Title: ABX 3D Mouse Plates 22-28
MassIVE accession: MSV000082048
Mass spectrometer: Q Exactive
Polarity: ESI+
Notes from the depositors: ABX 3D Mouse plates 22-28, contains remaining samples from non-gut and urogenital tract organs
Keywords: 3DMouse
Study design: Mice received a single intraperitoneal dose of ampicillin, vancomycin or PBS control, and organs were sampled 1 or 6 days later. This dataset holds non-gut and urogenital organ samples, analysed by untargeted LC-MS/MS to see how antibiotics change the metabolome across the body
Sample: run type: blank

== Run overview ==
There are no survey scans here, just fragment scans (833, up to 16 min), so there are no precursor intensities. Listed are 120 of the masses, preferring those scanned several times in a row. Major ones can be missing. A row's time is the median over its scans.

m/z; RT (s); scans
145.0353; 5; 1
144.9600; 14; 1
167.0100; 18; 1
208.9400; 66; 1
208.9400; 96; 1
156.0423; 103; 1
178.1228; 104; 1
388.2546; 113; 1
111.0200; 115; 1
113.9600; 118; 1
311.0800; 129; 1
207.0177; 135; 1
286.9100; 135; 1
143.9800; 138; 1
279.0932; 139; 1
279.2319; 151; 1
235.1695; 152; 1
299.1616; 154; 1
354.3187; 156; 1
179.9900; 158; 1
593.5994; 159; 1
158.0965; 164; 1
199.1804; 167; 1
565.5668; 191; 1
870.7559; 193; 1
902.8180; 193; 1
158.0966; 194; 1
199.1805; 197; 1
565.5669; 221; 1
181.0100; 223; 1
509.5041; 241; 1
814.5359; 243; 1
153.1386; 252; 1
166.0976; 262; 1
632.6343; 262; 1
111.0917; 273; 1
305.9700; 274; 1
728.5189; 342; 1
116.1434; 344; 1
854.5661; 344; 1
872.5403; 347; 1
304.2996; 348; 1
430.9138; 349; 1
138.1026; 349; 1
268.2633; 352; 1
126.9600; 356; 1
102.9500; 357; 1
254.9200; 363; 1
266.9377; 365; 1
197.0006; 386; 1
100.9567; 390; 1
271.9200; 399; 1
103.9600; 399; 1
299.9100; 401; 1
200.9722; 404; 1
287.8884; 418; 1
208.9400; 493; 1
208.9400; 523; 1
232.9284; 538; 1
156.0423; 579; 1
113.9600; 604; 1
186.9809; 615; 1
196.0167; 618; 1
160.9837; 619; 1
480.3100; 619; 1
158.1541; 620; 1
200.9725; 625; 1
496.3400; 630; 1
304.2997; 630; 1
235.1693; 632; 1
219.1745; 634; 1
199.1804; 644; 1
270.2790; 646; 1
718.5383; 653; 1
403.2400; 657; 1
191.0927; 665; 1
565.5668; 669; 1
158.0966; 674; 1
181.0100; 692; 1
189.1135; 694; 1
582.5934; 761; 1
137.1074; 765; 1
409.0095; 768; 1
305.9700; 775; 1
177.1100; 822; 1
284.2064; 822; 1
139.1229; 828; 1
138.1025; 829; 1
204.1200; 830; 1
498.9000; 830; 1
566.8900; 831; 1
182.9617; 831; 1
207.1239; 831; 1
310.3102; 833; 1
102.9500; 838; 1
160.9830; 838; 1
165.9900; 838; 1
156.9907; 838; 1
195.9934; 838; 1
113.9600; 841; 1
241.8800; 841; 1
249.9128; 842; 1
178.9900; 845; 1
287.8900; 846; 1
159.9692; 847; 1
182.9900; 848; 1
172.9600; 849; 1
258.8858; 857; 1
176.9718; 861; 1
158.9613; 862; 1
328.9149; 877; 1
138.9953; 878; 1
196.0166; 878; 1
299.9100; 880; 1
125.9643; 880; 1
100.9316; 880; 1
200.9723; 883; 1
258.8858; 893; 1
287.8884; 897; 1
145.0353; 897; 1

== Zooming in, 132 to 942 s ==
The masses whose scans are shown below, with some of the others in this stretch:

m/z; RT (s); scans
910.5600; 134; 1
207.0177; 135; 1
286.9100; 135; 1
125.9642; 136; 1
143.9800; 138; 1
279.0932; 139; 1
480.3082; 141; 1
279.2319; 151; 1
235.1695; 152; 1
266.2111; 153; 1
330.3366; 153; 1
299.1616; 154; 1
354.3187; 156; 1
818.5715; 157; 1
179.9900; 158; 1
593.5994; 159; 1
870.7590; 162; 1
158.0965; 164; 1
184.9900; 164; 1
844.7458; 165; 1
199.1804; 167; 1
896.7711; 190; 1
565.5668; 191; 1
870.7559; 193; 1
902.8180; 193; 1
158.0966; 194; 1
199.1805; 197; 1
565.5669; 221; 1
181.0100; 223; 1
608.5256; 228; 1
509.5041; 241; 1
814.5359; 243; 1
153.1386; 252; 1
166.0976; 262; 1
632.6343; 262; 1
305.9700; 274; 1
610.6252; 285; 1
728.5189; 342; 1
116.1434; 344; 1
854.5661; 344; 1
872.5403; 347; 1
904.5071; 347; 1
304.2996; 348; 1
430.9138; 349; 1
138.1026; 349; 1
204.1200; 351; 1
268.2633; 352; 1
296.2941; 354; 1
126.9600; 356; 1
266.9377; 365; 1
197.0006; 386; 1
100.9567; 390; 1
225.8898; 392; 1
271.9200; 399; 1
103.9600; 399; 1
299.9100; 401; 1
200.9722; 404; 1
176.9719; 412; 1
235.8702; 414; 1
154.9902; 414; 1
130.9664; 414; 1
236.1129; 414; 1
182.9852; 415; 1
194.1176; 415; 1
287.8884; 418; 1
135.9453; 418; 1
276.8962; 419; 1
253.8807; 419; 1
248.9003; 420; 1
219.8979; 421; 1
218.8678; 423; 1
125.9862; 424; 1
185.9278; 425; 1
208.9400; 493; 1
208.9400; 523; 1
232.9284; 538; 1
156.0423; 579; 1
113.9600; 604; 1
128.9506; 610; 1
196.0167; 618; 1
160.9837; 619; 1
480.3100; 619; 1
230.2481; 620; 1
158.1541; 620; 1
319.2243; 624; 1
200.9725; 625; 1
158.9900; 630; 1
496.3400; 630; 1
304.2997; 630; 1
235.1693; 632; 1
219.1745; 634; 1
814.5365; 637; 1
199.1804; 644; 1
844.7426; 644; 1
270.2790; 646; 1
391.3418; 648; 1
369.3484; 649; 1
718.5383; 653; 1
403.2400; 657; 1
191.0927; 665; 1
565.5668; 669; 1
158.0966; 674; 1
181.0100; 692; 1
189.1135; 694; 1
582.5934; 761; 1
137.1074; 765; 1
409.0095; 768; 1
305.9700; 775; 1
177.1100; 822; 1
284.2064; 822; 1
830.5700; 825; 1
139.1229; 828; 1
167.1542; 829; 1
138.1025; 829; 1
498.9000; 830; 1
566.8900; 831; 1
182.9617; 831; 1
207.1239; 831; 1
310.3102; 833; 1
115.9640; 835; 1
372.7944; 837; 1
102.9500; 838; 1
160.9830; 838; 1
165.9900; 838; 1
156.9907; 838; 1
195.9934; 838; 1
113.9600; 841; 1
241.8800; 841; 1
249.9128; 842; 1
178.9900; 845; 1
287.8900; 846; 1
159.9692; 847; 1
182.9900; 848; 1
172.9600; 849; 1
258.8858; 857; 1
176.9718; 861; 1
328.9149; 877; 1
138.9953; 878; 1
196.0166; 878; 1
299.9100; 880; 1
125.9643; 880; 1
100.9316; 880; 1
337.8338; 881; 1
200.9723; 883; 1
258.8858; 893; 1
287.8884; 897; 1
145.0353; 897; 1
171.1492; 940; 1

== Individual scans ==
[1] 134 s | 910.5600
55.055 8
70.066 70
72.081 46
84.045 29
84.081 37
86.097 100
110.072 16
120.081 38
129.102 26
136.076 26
Not annotated.

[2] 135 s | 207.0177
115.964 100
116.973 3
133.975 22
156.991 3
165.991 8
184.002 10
Reads as inorganic or metal-containing ion. Confidence 0.80.

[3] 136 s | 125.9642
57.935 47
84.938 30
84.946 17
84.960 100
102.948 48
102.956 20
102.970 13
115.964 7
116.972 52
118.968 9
Reads as inorganic or metal-containing ion. Confidence 0.80.

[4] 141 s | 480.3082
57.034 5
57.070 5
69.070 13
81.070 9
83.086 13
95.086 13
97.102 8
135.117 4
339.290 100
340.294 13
Lipid: LPE 18:1 (C23H46NO7P, [M+H]+).
Annotated peaks: 339.290 C21H39O3+ (C2H8NO4P lost); 135.117 C10H15+; 97.102 C7H13+; 95.086 C7H11+; 83.086 C6H11+; 81.070 C6H9+; 69.070 C5H9+; 57.070 C4H9+; 57.034 C3H5O+

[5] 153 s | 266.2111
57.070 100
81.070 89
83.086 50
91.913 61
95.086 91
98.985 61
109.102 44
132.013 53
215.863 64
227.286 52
Composition C16H28NO2+; not identified further. Confidence 0.96.
Annotated peaks: 109.102 C8H13+ (C8H15NO2 lost); 95.086 C7H11+ (C9H17NO2 lost); 83.086 C6H11+ (C10H17NO2 lost); 81.070 C6H9+ (C10H19NO2 lost); 57.070 C4H9+

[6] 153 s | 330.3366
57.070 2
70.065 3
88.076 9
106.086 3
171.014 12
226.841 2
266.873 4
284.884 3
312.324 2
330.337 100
Tentative composition C20H44NO2+. This scan alone may not settle the call.

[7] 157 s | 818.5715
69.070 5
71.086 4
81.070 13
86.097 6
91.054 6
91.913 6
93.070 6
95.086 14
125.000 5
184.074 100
Level 4: C47H81NO8P+.
Annotated peaks: 184.074 C5H15NO4P+; 125.000 C2H6O4P+; 95.086 C7H11+; 93.070 C7H9+; 91.054 C7H7+; 86.097 C5H12N+; 81.070 C6H9+; 71.086 C5H11+; 69.070 C5H9+

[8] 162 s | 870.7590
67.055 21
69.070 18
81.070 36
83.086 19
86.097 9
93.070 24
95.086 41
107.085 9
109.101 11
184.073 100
Unassigned.

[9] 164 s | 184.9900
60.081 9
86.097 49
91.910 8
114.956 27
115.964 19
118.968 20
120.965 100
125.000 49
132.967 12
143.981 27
Reads as inorganic or metal-containing ion. Confidence 0.80.

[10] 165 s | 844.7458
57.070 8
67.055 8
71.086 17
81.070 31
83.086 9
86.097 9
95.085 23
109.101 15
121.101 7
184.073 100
Unknown.

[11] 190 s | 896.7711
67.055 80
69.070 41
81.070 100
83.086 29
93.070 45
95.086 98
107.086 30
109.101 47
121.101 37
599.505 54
triacylglycerol; TG 54:6; C57H98O6; [M+NH4]+.
Annotated peaks: 599.505 C39H67O4+; 121.101 C9H13+; 109.101 C8H13+; 107.086 C8H11+; 95.086 C7H11+; 93.070 C7H9+; 83.086 C6H11+; 81.070 C6H9+; 69.070 C5H9+; 67.055 C5H7+

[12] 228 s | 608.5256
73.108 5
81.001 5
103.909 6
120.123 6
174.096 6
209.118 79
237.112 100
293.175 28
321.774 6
Tentative composition C37H70NO5+. Confidence 0.59.
Annotated peaks: 293.175 C17H25O4+; 237.112 C13H17O4+; 209.118 C12H17O3+

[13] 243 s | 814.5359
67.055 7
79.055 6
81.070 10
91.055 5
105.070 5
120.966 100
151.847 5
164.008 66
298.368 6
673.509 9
Tentative composition C45H78NNaO8P+. Some main peaks are unassigned, so the spectrum may be mixed.

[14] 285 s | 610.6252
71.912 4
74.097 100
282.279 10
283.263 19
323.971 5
Tentative formulas, best first: C38H80N3O2+ 0.53. The first would be C38H79N3O2 as [M+H]+. Under C38H80N3O2+: peaks explained: 283.263 C18H35O2+, 282.279 C18H36NO+, 74.097 C4H12N+.

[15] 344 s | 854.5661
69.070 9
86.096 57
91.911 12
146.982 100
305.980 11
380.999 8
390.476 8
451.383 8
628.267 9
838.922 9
Unknown.

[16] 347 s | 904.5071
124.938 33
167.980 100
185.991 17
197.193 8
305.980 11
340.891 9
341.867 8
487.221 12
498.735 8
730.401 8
Unknown.

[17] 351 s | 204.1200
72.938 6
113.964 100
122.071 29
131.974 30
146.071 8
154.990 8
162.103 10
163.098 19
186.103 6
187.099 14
No confident match or formula.

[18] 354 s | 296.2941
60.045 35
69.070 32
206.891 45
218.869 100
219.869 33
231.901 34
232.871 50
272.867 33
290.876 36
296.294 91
Tentative composition C19H38NO+. This scan alone may not settle the call. Some main peaks are unassigned, so the spectrum may be mixed.

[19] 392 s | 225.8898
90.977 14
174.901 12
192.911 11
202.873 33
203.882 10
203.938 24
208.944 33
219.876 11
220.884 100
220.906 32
Reads as inorganic or metal-containing ion. Confidence 0.80.

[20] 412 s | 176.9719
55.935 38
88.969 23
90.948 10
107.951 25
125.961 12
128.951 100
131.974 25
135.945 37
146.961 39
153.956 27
Reads as inorganic or metal-containing ion. Confidence 0.80.

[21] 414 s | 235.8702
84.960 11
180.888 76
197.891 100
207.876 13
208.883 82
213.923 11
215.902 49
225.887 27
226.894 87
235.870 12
Reads as inorganic or metal-containing ion. Confidence 0.80.

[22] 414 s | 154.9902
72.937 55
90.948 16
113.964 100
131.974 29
Reads as inorganic or metal-containing ion. Confidence 0.80.

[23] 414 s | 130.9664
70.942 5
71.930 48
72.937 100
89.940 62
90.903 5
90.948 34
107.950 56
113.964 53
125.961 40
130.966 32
Reads as inorganic or metal-containing ion. Confidence 0.80.

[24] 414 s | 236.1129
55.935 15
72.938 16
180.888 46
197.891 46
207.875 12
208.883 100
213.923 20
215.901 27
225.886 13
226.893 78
Reads as inorganic or metal-containing ion. Confidence 0.80.

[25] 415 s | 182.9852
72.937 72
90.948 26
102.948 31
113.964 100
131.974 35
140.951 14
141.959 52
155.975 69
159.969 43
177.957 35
Reads as inorganic or metal-containing ion. Confidence 0.80.

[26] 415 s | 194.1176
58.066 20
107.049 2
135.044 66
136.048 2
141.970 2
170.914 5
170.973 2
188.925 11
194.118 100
Tentatively (4-carboxyphenyl)methyl-trimethylazanium, C[N+](C)(C)Cc1ccc(C(=O)O)cc1 (C11H16NO2, [M]+). This scan alone may not settle the call. Confidence 0.62.
Structure candidates for C11H16NO2 [M]+, most likely first: (4-carboxyphenyl)methyl-trimethylazanium, C[N+](C)(C)Cc1ccc(C(=O)O)cc1: 0.62; (3-carboxyphenyl)methyl-trimethylazanium, C[N+](C)(C)Cc1cccc(C(=O)O)c1: 0.03; other: 0.35
Annotated peaks: 194.118 C11H16NO2+ (precursor); 135.044 C8H7O2+ (C3H9N lost); 58.066 C3H8N+ (C8H8O2 lost)

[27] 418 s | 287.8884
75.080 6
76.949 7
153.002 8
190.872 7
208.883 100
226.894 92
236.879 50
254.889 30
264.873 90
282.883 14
Reads as inorganic or metal-containing ion. Confidence 0.80.

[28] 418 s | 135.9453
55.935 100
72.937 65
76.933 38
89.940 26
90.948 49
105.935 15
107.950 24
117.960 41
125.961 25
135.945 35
Reads as inorganic or metal-containing ion. Confidence 0.80.

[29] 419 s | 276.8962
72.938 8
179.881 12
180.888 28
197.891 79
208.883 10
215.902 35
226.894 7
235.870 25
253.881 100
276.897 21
Reads as inorganic or metal-containing ion. Confidence 0.80.

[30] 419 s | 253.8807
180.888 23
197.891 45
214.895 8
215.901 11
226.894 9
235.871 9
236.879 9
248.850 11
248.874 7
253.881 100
Reads as inorganic or metal-containing ion. Confidence 0.80.

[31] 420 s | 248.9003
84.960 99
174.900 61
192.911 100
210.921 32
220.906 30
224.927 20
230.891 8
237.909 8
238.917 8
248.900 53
Reads as inorganic or metal-containing ion. Confidence 0.80.

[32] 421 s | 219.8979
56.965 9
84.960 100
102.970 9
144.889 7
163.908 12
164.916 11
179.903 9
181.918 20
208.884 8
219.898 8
Reads as inorganic or metal-containing ion. Confidence 0.80.

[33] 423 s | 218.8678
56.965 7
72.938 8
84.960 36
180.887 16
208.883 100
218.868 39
Reads as inorganic or metal-containing ion. Confidence 0.80.

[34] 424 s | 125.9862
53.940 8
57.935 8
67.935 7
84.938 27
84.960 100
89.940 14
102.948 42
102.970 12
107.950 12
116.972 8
Reads as inorganic or metal-containing ion. Confidence 0.80.

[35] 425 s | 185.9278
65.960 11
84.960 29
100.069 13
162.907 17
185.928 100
Reads as inorganic or metal-containing ion. Confidence 0.65.

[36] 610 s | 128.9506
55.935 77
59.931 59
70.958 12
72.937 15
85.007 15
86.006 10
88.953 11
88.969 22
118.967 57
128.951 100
Reads as inorganic or metal-containing ion. Confidence 0.80.

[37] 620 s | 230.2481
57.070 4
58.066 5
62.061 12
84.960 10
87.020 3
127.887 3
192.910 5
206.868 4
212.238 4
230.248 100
C14H32NO+; most likely C14H31NO as [M+H]+. No structure assigned.

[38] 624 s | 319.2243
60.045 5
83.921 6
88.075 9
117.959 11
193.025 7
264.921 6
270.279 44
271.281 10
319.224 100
No confident match or formula.

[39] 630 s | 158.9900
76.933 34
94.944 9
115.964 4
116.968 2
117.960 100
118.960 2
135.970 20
Reads as inorganic or metal-containing ion. Confidence 0.80.

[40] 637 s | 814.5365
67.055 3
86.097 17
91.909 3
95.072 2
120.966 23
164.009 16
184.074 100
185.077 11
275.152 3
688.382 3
The ion is best explained as C47H77NO8P+.
Annotated peaks: 184.074 C5H15NO4P+; 86.097 C5H12N+

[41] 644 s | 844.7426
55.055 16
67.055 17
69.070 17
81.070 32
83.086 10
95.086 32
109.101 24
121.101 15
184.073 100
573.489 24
Lipid: TG 50:4 (C53H94O6, [M+NH4]+). Only the total of carbons and double bonds is known.
Annotated peaks: 573.489 C37H65O4+; 121.101 C9H13+; 109.101 C8H13+; 95.086 C7H11+; 83.086 C6H11+; 81.070 C6H9+; 69.070 C5H9+; 67.055 C5H7+; 55.055 C4H7+

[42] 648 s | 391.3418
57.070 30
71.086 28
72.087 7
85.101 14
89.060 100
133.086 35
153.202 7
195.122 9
C22H47O5+; most likely C22H46O5 as [M+H]+. No structure assigned. Confidence 0.98.
Structure candidates for C22H46O5 [M+H]+, most likely first: 2-[2-[2-(2-tetradecoxyethoxy)ethoxy]ethoxy]ethanol, CCCCCCCCCCCCCCOCCOCCOCCOCCO: 0.54; other: 0.46
Annotated peaks: 195.122 C8H19O5+ (C14H28 lost); 85.101 C6H13+; 71.086 C5H11+; 57.070 C4H9+

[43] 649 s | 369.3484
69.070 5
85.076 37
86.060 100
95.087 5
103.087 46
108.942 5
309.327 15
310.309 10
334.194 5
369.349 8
C22H45N2O2+; most likely C22H44N2O2 as [M+H]+. No structure assigned. Confidence 0.98.
Structure candidates for C22H44N2O2 [M+H]+, most likely first: CCCCCCCCCCCCCCCCCC(=O)NCCNC(C)=O (in silico): 0.17; other: 0.83
Annotated peaks: 369.349 C22H45N2O2+ (precursor); 309.327 C20H41N2+ (C2H4O2 lost); 103.087 C4H11N2O+; 86.060 C4H8NO+; 85.076 C4H9N2+; 69.070 C5H9+

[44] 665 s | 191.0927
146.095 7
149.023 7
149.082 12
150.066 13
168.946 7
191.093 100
Composition C9H11N4O+; not identified further. Confidence 0.90.
Annotated peaks: 191.093 C9H11N4O+ (precursor); 150.066 C7H8N3O+ (C2H3N lost); 149.082 C7H9N4+ (C2H2O lost)

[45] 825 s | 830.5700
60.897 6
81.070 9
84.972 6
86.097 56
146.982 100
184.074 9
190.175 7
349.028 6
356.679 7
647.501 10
C46H82NNaO8P+; most likely C46H82NO8P as [M+Na]+. No structure assigned. Confidence 0.85. Likely class: Glycerophospholipids.
Annotated peaks: 146.982 C2H5NaO4P+; 86.097 C5H12N+; 81.070 C6H9+

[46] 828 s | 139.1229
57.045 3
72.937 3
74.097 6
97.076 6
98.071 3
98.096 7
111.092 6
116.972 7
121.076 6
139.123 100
Tentative composition C8H15N2+. This spectrum alone may not be enough to confirm it. Confidence 0.73.
Annotated peaks: 139.123 C8H15N2+ (precursor); 111.092 C6H11N2+ (C2H4 lost); 98.096 C6H12N+ (C2H3N lost); 97.076 C5H9N2+ (C3H6 lost); 74.097 C4H12N+ (C4H3N lost); 57.045 C2H5N2+ (C6H10 lost)

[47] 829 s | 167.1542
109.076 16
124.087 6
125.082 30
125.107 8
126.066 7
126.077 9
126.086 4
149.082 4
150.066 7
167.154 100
Composition C10H19N2+; not identified further. This ion alone may not settle the call.

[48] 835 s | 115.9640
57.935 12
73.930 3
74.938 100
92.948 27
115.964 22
Reads as inorganic or metal-containing ion. Confidence 0.80.

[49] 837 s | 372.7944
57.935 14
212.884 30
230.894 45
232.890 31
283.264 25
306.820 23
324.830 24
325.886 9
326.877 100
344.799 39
Reads as inorganic or metal-containing ion. Confidence 0.65.

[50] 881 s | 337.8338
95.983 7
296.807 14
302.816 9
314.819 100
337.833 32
Reads as inorganic or metal-containing ion. Confidence 0.80.

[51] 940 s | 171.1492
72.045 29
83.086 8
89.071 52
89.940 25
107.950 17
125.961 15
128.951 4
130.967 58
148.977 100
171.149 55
Tentative composition C9H19N2O+. Some main peaks are unassigned, so the spectrum may be mixed.

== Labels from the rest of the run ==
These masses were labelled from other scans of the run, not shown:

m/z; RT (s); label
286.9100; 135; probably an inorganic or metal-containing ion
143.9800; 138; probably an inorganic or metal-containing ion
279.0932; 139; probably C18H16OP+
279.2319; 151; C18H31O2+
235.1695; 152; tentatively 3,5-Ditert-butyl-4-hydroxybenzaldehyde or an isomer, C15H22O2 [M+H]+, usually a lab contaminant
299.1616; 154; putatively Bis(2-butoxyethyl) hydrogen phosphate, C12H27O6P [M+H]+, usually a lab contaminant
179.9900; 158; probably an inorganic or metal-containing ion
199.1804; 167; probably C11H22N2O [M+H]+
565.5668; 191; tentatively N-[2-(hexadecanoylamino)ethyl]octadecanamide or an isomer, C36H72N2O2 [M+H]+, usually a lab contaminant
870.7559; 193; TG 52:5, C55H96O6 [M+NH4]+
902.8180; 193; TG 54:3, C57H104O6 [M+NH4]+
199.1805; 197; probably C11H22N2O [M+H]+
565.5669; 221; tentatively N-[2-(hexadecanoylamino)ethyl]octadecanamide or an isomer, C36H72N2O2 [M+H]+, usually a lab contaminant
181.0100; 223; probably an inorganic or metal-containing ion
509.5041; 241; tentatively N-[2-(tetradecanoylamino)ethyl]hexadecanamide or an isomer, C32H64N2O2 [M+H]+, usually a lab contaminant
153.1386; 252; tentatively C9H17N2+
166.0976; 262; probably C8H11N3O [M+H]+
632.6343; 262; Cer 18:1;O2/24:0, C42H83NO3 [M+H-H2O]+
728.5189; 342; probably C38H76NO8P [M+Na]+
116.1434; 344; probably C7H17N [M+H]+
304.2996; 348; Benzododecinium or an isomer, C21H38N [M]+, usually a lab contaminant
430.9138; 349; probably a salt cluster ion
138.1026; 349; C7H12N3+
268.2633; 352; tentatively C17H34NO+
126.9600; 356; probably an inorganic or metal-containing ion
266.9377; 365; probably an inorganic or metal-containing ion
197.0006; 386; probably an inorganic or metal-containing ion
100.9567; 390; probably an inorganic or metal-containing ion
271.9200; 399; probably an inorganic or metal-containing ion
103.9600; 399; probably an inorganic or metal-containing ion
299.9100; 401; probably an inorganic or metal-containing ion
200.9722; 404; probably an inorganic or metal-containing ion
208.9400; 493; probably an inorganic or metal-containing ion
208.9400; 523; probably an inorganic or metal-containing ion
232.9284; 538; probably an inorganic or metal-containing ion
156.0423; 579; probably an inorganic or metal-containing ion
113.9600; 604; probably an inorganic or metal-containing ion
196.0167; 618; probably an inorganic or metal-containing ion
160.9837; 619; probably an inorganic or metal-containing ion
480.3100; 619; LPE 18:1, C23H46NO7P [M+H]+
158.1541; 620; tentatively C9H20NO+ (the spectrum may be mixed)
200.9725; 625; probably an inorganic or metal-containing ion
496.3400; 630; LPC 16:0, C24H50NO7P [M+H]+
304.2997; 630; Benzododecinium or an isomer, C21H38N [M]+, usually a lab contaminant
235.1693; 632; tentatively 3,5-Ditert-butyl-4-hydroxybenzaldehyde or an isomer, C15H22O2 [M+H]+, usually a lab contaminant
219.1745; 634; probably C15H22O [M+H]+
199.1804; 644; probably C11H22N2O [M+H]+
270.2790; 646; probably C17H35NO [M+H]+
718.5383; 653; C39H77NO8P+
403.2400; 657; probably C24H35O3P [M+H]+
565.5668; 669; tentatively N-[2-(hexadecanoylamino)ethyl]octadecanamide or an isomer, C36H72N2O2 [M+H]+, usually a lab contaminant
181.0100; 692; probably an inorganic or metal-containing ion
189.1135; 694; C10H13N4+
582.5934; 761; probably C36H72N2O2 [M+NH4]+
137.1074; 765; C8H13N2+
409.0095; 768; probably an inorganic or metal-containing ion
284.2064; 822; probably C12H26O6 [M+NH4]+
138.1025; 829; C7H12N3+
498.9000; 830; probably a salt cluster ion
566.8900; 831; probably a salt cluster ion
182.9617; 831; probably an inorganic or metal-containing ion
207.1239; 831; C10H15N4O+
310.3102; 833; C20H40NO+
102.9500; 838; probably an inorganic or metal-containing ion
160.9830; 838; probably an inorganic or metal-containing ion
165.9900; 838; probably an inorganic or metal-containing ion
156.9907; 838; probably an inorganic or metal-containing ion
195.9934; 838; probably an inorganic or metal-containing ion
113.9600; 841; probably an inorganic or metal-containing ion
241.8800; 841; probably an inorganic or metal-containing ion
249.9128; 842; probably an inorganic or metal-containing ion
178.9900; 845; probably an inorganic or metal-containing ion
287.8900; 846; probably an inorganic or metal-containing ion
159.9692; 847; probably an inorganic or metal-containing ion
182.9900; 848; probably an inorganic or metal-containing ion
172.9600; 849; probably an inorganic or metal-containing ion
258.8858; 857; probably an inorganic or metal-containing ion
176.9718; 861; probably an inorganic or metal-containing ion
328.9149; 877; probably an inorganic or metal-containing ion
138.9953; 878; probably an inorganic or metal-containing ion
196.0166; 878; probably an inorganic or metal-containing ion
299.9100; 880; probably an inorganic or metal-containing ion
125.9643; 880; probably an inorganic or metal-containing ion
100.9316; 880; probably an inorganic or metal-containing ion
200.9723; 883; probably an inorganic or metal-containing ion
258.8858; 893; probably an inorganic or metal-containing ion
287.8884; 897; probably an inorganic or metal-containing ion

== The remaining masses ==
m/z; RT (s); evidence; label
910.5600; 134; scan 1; no label
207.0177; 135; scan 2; probably an inorganic or metal-containing ion
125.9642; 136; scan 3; probably an inorganic or metal-containing ion
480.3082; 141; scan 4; LPE 18:1, C23H46NO7P [M+H]+
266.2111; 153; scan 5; C16H28NO2+
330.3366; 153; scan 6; tentatively C20H44NO2+
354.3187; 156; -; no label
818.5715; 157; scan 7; C47H81NO8P+
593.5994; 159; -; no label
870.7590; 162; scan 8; no label
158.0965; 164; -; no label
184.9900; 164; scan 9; probably an inorganic or metal-containing ion
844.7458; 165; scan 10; no label
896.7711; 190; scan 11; TG 54:6, C57H98O6 [M+NH4]+
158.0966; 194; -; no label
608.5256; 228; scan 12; tentatively C37H70NO5+
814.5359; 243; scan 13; tentatively C45H78NNaO8P+ (the spectrum may be mixed)
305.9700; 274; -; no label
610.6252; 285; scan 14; no label
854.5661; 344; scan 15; no label
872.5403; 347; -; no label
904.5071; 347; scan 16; no label
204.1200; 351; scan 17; no label
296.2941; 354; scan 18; tentatively C19H38NO+ (the spectrum may be mixed)
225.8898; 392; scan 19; probably an inorganic or metal-containing ion
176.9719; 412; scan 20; probably an inorganic or metal-containing ion
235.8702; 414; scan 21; probably an inorganic or metal-containing ion
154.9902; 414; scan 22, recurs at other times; probably an inorganic or metal-containing ion (perhaps background, or a peak's tail)
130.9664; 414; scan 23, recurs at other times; probably an inorganic or metal-containing ion (perhaps background, or a peak's tail)
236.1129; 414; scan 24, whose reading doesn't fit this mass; no label
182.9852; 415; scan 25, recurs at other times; probably an inorganic or metal-containing ion (perhaps background, or a peak's tail)
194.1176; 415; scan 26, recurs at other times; tentatively (4-carboxyphenyl)methyl-trimethylazanium, C11H16NO2 [M]+, usually a lab contaminant (perhaps background, or a peak's tail)
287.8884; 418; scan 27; probably an inorganic or metal-containing ion
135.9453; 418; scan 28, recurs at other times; probably an inorganic or metal-containing ion (perhaps background, or a peak's tail)
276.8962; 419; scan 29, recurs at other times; probably an inorganic or metal-containing ion (perhaps background, or a peak's tail)
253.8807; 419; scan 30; probably an inorganic or metal-containing ion
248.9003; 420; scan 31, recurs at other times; probably an inorganic or metal-containing ion (perhaps background, or a peak's tail)
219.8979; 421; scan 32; probably an inorganic or metal-containing ion
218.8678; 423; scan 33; probably an inorganic or metal-containing ion
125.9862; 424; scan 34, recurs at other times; probably an inorganic or metal-containing ion (perhaps background, or a peak's tail)
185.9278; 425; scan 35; probably an inorganic or metal-containing ion
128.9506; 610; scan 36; probably an inorganic or metal-containing ion
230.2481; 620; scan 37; probably C14H31NO [M+H]+
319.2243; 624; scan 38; no label
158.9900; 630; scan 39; probably an inorganic or metal-containing ion
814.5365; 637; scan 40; C47H77NO8P+
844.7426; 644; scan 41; TG 50:4, C53H94O6 [M+NH4]+
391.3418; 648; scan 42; probably C22H46O5 [M+H]+
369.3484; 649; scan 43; probably C22H44N2O2 [M+H]+
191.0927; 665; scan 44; C9H11N4O+
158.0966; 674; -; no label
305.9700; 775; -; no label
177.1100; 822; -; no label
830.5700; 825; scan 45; probably C46H82NO8P [M+Na]+
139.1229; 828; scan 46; tentatively C8H15N2+
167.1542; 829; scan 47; probably C10H19N2+
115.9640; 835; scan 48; probably an inorganic or metal-containing ion
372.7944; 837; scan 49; probably an inorganic or metal-containing ion
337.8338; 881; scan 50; probably an inorganic or metal-containing ion
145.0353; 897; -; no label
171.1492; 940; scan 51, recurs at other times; tentatively C9H19N2O+ (the spectrum may be mixed) (perhaps background, or a peak's tail)